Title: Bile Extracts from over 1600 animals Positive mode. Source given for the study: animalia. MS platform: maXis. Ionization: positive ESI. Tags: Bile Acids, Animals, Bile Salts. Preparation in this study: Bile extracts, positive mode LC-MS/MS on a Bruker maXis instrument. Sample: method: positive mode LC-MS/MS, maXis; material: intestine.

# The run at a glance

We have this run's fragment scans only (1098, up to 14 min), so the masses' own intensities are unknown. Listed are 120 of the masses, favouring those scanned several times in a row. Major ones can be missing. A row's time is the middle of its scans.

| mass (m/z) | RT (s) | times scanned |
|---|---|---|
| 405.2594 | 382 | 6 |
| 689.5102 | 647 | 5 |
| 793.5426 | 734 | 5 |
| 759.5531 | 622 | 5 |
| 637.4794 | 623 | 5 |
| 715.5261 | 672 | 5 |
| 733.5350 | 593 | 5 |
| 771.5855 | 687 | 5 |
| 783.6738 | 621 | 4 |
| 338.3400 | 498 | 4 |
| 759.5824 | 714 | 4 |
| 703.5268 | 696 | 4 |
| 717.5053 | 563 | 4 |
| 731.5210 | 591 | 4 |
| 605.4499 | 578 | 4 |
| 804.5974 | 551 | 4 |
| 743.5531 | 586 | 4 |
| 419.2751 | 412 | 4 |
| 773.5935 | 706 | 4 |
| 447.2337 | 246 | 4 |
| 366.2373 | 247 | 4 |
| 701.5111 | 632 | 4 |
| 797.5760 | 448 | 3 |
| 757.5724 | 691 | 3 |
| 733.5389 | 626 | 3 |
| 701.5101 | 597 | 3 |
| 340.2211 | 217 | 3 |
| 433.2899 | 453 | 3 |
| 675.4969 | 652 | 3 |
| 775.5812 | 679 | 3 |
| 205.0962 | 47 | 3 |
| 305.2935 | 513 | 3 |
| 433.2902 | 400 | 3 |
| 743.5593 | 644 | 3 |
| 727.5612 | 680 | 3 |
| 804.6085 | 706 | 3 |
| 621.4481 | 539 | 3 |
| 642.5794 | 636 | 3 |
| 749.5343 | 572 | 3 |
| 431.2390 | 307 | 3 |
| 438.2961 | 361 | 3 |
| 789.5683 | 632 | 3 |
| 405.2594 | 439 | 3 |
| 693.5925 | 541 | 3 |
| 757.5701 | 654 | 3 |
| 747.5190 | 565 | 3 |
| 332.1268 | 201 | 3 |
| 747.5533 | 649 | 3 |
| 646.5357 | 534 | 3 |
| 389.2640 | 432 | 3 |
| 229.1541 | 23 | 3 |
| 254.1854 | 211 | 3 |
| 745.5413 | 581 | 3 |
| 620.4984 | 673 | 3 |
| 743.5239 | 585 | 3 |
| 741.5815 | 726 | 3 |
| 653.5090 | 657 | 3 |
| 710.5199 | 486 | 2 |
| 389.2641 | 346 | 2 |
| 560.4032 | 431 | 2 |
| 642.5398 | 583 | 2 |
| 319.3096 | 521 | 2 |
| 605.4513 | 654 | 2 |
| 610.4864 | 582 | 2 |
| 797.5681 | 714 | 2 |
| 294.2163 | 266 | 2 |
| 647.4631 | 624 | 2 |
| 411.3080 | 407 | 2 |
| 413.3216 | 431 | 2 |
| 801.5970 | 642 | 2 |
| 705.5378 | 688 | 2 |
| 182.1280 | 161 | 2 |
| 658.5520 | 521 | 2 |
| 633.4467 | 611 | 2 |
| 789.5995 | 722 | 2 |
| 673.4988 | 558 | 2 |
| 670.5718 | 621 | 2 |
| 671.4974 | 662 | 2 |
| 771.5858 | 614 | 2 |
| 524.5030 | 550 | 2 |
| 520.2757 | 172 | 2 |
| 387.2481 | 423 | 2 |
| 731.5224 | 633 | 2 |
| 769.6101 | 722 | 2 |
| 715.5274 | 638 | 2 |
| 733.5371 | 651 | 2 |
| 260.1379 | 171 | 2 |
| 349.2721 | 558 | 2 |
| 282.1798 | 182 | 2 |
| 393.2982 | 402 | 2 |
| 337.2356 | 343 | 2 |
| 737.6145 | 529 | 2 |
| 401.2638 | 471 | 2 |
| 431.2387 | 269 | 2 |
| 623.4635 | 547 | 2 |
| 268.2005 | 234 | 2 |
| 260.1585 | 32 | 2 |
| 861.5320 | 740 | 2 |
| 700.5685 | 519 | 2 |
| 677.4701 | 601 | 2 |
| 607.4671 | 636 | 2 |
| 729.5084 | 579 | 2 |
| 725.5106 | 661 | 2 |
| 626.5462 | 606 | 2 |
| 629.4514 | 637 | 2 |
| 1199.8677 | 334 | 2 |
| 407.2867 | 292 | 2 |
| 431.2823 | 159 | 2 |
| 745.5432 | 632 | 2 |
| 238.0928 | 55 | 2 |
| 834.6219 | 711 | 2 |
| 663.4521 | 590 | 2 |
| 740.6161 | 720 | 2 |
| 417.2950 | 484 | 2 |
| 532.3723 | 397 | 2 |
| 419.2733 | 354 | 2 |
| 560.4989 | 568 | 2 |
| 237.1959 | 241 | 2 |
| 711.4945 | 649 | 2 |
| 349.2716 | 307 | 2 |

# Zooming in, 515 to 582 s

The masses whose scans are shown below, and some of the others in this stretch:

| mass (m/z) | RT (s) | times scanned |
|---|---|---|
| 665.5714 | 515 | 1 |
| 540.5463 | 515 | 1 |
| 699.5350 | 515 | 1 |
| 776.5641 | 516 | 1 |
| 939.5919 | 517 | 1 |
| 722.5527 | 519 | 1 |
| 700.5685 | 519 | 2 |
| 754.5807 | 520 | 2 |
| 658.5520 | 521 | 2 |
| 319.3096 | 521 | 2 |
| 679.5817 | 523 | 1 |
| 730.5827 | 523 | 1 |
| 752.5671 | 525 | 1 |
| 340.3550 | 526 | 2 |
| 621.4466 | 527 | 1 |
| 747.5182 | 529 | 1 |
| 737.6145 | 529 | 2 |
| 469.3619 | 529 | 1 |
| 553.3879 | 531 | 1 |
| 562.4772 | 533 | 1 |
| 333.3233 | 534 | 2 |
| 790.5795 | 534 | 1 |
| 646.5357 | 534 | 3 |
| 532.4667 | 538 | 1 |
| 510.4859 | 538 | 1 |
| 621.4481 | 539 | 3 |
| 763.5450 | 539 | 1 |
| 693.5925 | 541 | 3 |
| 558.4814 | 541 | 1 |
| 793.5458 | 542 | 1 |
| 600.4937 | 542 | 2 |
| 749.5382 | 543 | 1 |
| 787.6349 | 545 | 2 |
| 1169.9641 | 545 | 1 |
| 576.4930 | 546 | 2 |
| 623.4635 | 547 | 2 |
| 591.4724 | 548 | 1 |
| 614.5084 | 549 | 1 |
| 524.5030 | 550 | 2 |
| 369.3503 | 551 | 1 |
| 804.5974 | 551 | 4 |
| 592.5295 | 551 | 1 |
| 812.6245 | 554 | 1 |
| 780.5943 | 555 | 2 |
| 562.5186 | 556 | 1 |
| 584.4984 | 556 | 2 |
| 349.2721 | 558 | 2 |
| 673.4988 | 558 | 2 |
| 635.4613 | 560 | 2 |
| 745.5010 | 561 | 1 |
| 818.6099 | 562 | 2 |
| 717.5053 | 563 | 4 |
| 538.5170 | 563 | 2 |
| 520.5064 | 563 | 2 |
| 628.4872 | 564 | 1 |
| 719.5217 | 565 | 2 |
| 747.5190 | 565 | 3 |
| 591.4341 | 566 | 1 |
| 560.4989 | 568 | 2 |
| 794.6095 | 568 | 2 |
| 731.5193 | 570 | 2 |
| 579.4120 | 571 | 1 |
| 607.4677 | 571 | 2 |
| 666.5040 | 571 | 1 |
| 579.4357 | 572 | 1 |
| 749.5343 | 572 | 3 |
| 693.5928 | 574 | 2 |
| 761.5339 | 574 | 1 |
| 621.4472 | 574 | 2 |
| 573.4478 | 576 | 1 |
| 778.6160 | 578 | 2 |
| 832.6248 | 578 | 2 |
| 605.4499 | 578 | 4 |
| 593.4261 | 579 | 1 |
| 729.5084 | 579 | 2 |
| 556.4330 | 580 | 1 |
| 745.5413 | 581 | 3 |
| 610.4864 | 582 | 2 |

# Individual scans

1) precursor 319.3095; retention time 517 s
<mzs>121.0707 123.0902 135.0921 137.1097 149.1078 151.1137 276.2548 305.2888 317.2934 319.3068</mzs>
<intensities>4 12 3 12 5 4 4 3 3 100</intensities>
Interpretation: Best ion formula, uncertain: C21H39N2+. A better scan would help confirm this.

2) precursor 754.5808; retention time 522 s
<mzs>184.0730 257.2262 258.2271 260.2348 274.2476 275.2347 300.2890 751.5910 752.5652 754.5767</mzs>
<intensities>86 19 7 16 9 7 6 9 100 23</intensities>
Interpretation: Tentative formulas, best first: C43H80NO9+, score 0.41.

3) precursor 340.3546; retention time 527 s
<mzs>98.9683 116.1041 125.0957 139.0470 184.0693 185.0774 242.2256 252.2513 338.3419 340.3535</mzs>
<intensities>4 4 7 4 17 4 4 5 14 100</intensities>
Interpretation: Best ion formula, uncertain: C22H46NO+. A better scan would help confirm this.

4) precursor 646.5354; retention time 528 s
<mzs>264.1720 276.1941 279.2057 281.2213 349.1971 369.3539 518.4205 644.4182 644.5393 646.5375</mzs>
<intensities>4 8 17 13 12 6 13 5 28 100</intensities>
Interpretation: Best ion formula, uncertain: C40H72NO5+.

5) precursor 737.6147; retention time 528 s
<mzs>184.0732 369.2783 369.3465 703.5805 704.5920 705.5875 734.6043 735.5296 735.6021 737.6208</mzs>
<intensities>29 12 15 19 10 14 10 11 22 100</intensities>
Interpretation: Mass differences fit CH4O to 705.5875.

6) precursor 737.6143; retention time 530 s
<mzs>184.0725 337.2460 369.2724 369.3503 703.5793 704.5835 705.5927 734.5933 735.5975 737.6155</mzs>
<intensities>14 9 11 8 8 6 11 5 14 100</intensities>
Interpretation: Mass differences fit CH4O to 705.5927. Tentative formulas, best first: C40H86N2O7P+, score 0.10.

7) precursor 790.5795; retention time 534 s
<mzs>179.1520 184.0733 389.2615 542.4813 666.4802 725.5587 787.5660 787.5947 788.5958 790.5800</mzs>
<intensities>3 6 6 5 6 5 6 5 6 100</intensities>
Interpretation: Unassigned.

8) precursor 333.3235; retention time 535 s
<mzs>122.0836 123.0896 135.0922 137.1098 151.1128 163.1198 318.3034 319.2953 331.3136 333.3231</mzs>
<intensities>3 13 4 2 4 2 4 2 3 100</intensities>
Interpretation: Best ion formula, uncertain: C22H41N2+.

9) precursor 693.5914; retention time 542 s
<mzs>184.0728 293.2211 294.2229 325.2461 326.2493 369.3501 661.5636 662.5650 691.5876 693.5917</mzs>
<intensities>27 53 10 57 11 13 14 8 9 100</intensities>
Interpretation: Mass differences fit CH4O to 661.5636.

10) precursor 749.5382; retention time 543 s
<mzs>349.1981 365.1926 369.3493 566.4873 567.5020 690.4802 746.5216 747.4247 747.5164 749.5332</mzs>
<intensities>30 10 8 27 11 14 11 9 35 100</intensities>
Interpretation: Unassigned.

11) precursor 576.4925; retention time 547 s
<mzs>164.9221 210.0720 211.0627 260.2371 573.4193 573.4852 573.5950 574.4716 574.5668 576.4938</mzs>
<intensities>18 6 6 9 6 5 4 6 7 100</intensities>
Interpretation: The ion is C34H67NNaO4+. Another ion of the same compound would help confirm this.

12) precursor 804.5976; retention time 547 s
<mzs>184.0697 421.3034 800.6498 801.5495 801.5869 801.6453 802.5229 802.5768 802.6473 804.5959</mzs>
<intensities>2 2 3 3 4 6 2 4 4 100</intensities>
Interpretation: No annotation.

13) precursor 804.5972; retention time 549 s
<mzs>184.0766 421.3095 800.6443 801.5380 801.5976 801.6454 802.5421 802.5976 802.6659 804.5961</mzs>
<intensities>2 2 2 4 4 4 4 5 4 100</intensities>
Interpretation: No annotation.

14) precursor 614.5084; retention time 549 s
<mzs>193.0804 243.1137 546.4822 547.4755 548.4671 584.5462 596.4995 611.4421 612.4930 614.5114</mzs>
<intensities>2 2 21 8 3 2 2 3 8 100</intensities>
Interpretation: Tentatively the lipid Cer 37:3;O3 (C37H69NO4, [M+Na]+). Another ion of the same compound would help confirm this.
Fragment ions:
  596.4995: C37H67NNaO3+ (H2O lost)
  614.5114: precursor

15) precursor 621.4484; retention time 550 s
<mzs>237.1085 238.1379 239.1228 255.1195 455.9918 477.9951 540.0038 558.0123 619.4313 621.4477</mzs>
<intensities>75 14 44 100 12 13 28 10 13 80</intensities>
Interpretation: Best ion formula, uncertain: C38H62NaO5+. Another ion of the same compound would help confirm this.
Fragment ions:
  237.1085: C11H18NaO4+
  239.1228: C11H20NaO4+
  621.4477: precursor

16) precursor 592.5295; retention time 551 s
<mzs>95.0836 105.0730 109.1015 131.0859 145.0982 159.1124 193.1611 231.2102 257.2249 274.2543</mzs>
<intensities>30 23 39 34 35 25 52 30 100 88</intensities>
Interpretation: Elutes with scan 14, and the two masses fit one molecule, C37H69NO4, as [M+Na]+ there and [M+H]+ here. Tentatively the lipid Cer 37:3;O3 (C37H69NO4, [M+H]+).
Fragment ions:
  109.1015: C8H13+
  131.0859: C10H11+
  231.2102: C17H27+
  257.2249: C19H29+
  274.2543: C19H32N+

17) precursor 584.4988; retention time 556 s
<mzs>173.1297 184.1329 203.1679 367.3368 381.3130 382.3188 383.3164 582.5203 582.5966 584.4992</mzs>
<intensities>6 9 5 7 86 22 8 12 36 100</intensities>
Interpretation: Best ion formula, uncertain: C38H66NO3+. A better scan would help confirm this.
Fragment ions:
  184.1329: C10H18NO2+
  367.3368: C27H43+
  381.3130: C27H41O+
  584.4992: precursor

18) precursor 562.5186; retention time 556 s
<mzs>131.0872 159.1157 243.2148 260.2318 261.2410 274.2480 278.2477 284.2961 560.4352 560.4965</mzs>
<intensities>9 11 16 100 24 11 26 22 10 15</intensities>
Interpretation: Tentatively the lipid Cer 36:3;O2 (C36H67NO3, [M+H]+).
Fragment ions:
  159.1157: C12H15+
  261.2410: C15H33O3+
  278.2477: C18H32NO+
  284.2961: C18H38NO+

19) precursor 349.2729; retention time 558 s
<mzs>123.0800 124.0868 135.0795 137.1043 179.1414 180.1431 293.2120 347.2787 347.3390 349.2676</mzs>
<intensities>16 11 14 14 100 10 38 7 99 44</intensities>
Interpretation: C22H37O3+; most likely C22H36O3 as [M+H]+. No structure assigned.
Candidates for C22H36O3 [M+H]+, with the chance of each:
  22% CCCC=Cc1oc(CCCCCCCCCCC(=O)O)c(C)c1C
  13% 12,15-Epoxy-13,14-dimethyleicosa-10,12,14-trienoic acid, CCCCCc1oc(C=CCCCCCCCCC(=O)O)c(C)c1C
  4% CC(C=CC1COC(C)(C)OC1(C)C)C1CCC2C(=O)CCCC21C
  61% none of these
Fragment ions:
  123.0800: C8H11O+
  135.0795: C9H11O+
  179.1414: C12H19O+
  293.2120: C18H29O3+ (C4H8 lost)

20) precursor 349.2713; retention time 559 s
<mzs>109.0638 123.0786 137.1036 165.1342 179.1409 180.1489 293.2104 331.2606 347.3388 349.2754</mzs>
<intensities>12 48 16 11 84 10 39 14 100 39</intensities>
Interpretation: Best ion formula, uncertain: C22H37O3+.
Candidates for C22H36O3 [M+H]+, with the chance of each:
  22% CCCC=Cc1oc(CCCCCCCCCCC(=O)O)c(C)c1C
  12% 12,15-Epoxy-13,14-dimethyleicosa-10,12,14-trienoic acid, CCCCCc1oc(C=CCCCCCCCCC(=O)O)c(C)c1C
  66% none of these
Fragment ions:
  109.0638: C7H9O+
  123.0786: C8H11O+
  179.1409: C12H19O+
  293.2104: C18H29O3+ (C4H8 lost)
  331.2606: C22H35O2+ (H2O lost)
  349.2754: precursor

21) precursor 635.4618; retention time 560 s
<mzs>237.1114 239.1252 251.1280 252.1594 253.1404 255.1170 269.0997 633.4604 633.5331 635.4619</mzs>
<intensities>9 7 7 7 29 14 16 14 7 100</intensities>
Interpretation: Best ion formula, uncertain: C34H68O8P+. A better scan would help confirm this.

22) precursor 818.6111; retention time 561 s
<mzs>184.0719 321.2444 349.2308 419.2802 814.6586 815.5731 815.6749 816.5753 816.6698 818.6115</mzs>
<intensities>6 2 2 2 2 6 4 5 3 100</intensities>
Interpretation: Unassigned.

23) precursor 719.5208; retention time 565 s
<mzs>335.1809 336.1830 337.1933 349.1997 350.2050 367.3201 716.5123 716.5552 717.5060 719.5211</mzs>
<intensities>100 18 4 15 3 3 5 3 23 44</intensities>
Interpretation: Best ion formula, uncertain: C44H72NaO6+. Another ion of the same compound would help confirm this.

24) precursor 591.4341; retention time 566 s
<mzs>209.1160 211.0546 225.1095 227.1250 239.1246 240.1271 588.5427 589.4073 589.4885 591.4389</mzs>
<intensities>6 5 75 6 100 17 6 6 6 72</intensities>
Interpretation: Tentative formulas, best first: C34H59N2O6+, score 0.14.

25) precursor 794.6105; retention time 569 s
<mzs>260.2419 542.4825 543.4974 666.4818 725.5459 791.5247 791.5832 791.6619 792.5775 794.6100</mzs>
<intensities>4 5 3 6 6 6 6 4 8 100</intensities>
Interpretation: Best ion formula, uncertain: C46H85NO7P+. A better scan would help confirm this.

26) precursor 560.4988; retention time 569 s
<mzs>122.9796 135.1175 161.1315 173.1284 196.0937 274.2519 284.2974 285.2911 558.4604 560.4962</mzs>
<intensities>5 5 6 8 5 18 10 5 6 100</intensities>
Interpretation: Best ion formula, uncertain: C36H66NO3+. A better scan would help confirm this.

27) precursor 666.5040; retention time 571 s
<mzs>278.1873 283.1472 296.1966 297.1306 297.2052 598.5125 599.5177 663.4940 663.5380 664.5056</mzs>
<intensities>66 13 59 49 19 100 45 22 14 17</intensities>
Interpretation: Likely inorganic or metal-containing ion. A better scan would help confirm this.

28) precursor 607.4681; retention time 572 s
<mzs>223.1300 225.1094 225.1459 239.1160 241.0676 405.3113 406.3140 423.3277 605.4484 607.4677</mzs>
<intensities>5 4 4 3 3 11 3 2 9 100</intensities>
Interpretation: The ion is C38H64NaO4+. A better scan would help confirm this.

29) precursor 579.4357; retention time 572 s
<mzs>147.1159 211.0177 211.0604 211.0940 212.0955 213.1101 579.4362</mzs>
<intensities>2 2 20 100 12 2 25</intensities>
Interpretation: [M+Na]+ of C36H60O4; a weak lead is CC(C)CCCC(C)C1CCC2C3CC=C4CC(OC(=O)CCCCCCCC(=O)O)CCC4(C)C3CCC12C or something close to it.
Candidates for C36H60O4 [M+Na]+, with the chance of each:
  46% CC(C)CCCC(C)C1CCC2C3CC=C4CC(OC(=O)CCCCCCCC(=O)O)CCC4(C)C3CCC12C
  6% COC(=O)CC(CC(C)C)C(=O)OC1CCC2(C)C(=CCC3C2CCC2(C)C(C(C)CCCC(C)C)CCC32)C1
  48% none of these

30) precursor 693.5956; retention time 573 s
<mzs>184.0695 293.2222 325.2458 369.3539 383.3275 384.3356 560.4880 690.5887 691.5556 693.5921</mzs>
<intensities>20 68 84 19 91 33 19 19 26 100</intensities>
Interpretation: No confident match or formula.

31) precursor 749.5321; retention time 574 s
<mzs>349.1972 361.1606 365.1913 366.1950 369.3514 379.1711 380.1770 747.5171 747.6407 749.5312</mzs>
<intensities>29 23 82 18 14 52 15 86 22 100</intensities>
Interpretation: Tentative formulas, best first: C47H73O7+, score 0.15.

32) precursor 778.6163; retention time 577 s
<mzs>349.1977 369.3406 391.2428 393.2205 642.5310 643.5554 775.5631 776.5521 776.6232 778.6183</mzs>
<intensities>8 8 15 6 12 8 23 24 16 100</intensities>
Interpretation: Best ion formula, uncertain: C46H84NO8+. A better scan would help confirm this.

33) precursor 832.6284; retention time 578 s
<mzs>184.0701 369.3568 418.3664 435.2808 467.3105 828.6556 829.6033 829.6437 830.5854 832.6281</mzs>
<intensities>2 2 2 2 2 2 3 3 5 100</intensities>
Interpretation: Best ion formula, uncertain: C48H87N3O6P+. Another ion of the same compound would help confirm this.

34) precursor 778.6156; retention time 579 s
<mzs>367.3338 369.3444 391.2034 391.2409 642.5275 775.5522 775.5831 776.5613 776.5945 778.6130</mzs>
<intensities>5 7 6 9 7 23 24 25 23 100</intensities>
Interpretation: Best ion formula, uncertain: C46H84NO8+. A better scan would help confirm this.

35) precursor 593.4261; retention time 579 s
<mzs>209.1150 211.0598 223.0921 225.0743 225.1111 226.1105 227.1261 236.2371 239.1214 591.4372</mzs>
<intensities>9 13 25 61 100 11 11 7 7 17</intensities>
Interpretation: Tentative formulas, best first: C30H62N2O7P+, score 0.11.

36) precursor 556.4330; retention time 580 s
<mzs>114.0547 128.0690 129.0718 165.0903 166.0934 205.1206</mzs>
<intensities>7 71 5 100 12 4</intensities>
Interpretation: Best ion formula, uncertain: C35H58NO4+.
Fragment ions:
  114.0547: C5H8NO2+
  128.0690: C6H10NO2+
  165.0903: C10H13O2+

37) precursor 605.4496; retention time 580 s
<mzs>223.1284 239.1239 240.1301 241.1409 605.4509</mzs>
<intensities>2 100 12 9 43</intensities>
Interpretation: Tentative formulas, best first: C35H61N2O6+, score 0.15.

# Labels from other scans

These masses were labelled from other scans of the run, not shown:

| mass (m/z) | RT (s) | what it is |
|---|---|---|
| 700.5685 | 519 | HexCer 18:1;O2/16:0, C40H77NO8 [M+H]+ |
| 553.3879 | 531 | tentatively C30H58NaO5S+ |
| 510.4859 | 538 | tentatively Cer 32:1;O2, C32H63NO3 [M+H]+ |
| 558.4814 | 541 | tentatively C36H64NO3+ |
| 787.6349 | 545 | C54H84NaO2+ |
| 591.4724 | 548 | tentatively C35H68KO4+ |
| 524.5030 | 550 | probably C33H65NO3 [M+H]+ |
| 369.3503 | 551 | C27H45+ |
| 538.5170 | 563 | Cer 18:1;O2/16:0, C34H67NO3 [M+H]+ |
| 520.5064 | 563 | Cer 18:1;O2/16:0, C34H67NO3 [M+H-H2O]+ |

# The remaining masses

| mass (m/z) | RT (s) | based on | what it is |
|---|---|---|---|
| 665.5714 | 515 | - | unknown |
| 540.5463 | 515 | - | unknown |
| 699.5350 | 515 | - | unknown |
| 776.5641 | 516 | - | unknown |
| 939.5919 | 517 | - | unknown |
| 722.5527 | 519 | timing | probably [M+Na]+ of the molecule that gives 700.5685 (HexCer 18:1;O2/16:0) |
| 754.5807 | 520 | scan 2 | unknown |
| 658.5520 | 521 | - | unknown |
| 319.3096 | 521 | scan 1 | tentatively C21H39N2+ |
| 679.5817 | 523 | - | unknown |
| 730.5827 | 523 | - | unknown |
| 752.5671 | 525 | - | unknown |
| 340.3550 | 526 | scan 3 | tentatively C22H46NO+ |
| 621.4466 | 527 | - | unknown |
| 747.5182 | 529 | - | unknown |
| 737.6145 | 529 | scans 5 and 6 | unknown |
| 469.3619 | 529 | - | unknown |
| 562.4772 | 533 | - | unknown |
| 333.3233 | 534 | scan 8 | tentatively C22H41N2+ |
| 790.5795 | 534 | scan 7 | unknown |
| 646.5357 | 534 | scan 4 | tentatively C40H72NO5+ |
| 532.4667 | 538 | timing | probably [M+Na]+ of the molecule that gives 510.4859 (tentatively Cer 32:1;O2) |
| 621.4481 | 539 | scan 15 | tentatively C38H62NaO5+ |
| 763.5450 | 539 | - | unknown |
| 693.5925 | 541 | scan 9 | unknown |
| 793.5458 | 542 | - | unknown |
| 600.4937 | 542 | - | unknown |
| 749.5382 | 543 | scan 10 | unknown |
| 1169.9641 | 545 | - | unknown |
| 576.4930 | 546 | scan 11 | probably C34H67NNaO4+ |
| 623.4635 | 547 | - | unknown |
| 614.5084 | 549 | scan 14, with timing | probably [M+Na]+ of the molecule that gives 592.5295 (tentatively Cer 37:3;O3) |
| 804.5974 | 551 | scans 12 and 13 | unknown |
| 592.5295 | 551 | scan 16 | tentatively Cer 37:3;O3, C37H69NO4 [M+H]+ |
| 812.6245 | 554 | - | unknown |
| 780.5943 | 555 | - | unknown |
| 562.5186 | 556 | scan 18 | tentatively Cer 36:3;O2, C36H67NO3 [M+H]+ |
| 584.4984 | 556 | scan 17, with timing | tentatively C38H66NO3+, though it may just be [M+Na]+ of the molecule that gives 562.5186 (tentatively Cer 36:3;O2) |
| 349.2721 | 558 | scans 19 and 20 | probably C22H36O3 [M+H]+ |
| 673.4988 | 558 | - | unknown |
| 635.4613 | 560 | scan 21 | tentatively C34H68O8P+ |
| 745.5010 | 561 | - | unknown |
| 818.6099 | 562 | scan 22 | unknown |
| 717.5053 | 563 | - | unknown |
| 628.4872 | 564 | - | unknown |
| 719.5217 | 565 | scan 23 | tentatively C44H72NaO6+ |
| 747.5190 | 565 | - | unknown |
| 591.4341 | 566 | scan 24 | unknown |
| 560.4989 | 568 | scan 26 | tentatively C36H66NO3+ |
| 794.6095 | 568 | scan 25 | tentatively C46H85NO7P+ |
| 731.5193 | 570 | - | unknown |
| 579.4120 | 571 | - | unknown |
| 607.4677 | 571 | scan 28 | probably C38H64NaO4+ |
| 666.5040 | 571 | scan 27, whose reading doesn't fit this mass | unknown |
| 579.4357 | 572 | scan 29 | tentatively CC(C)CCCC(C)C1CCC2C3CC=C4CC(OC(=O)CCCCCCCC(=O)O)CCC4(C)C3CCC12C or an isomer, C36H60O4 [M+Na]+ |
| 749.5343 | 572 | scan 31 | unknown |
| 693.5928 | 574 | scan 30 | unknown |
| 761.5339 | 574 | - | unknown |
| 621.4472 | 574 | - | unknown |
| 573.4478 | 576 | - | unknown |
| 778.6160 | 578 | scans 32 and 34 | tentatively C46H84NO8+ |
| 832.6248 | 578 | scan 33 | tentatively C48H87N3O6P+ |
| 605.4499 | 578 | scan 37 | unknown |
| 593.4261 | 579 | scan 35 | unknown |
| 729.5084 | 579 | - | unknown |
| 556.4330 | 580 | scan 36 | tentatively C35H58NO4+ |
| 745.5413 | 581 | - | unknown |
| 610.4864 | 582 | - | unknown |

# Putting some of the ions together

- At 519 s, 2 masses probably come from one molecule, HexCer 18:1;O2/16:0 (C40H77NO8): 700.5685 [M+H]+ and 722.5527 [M+Na]+.
- At 538 s, 2 masses probably come from one molecule, tentatively Cer 32:1;O2 (C32H63NO3): 510.4859 [M+H]+ and 532.4667 [M+Na]+.
- At 551 s, 2 masses probably come from one molecule, tentatively Cer 37:3;O3 (C37H69NO4): 592.5295 [M+H]+ and 614.5084 [M+Na]+.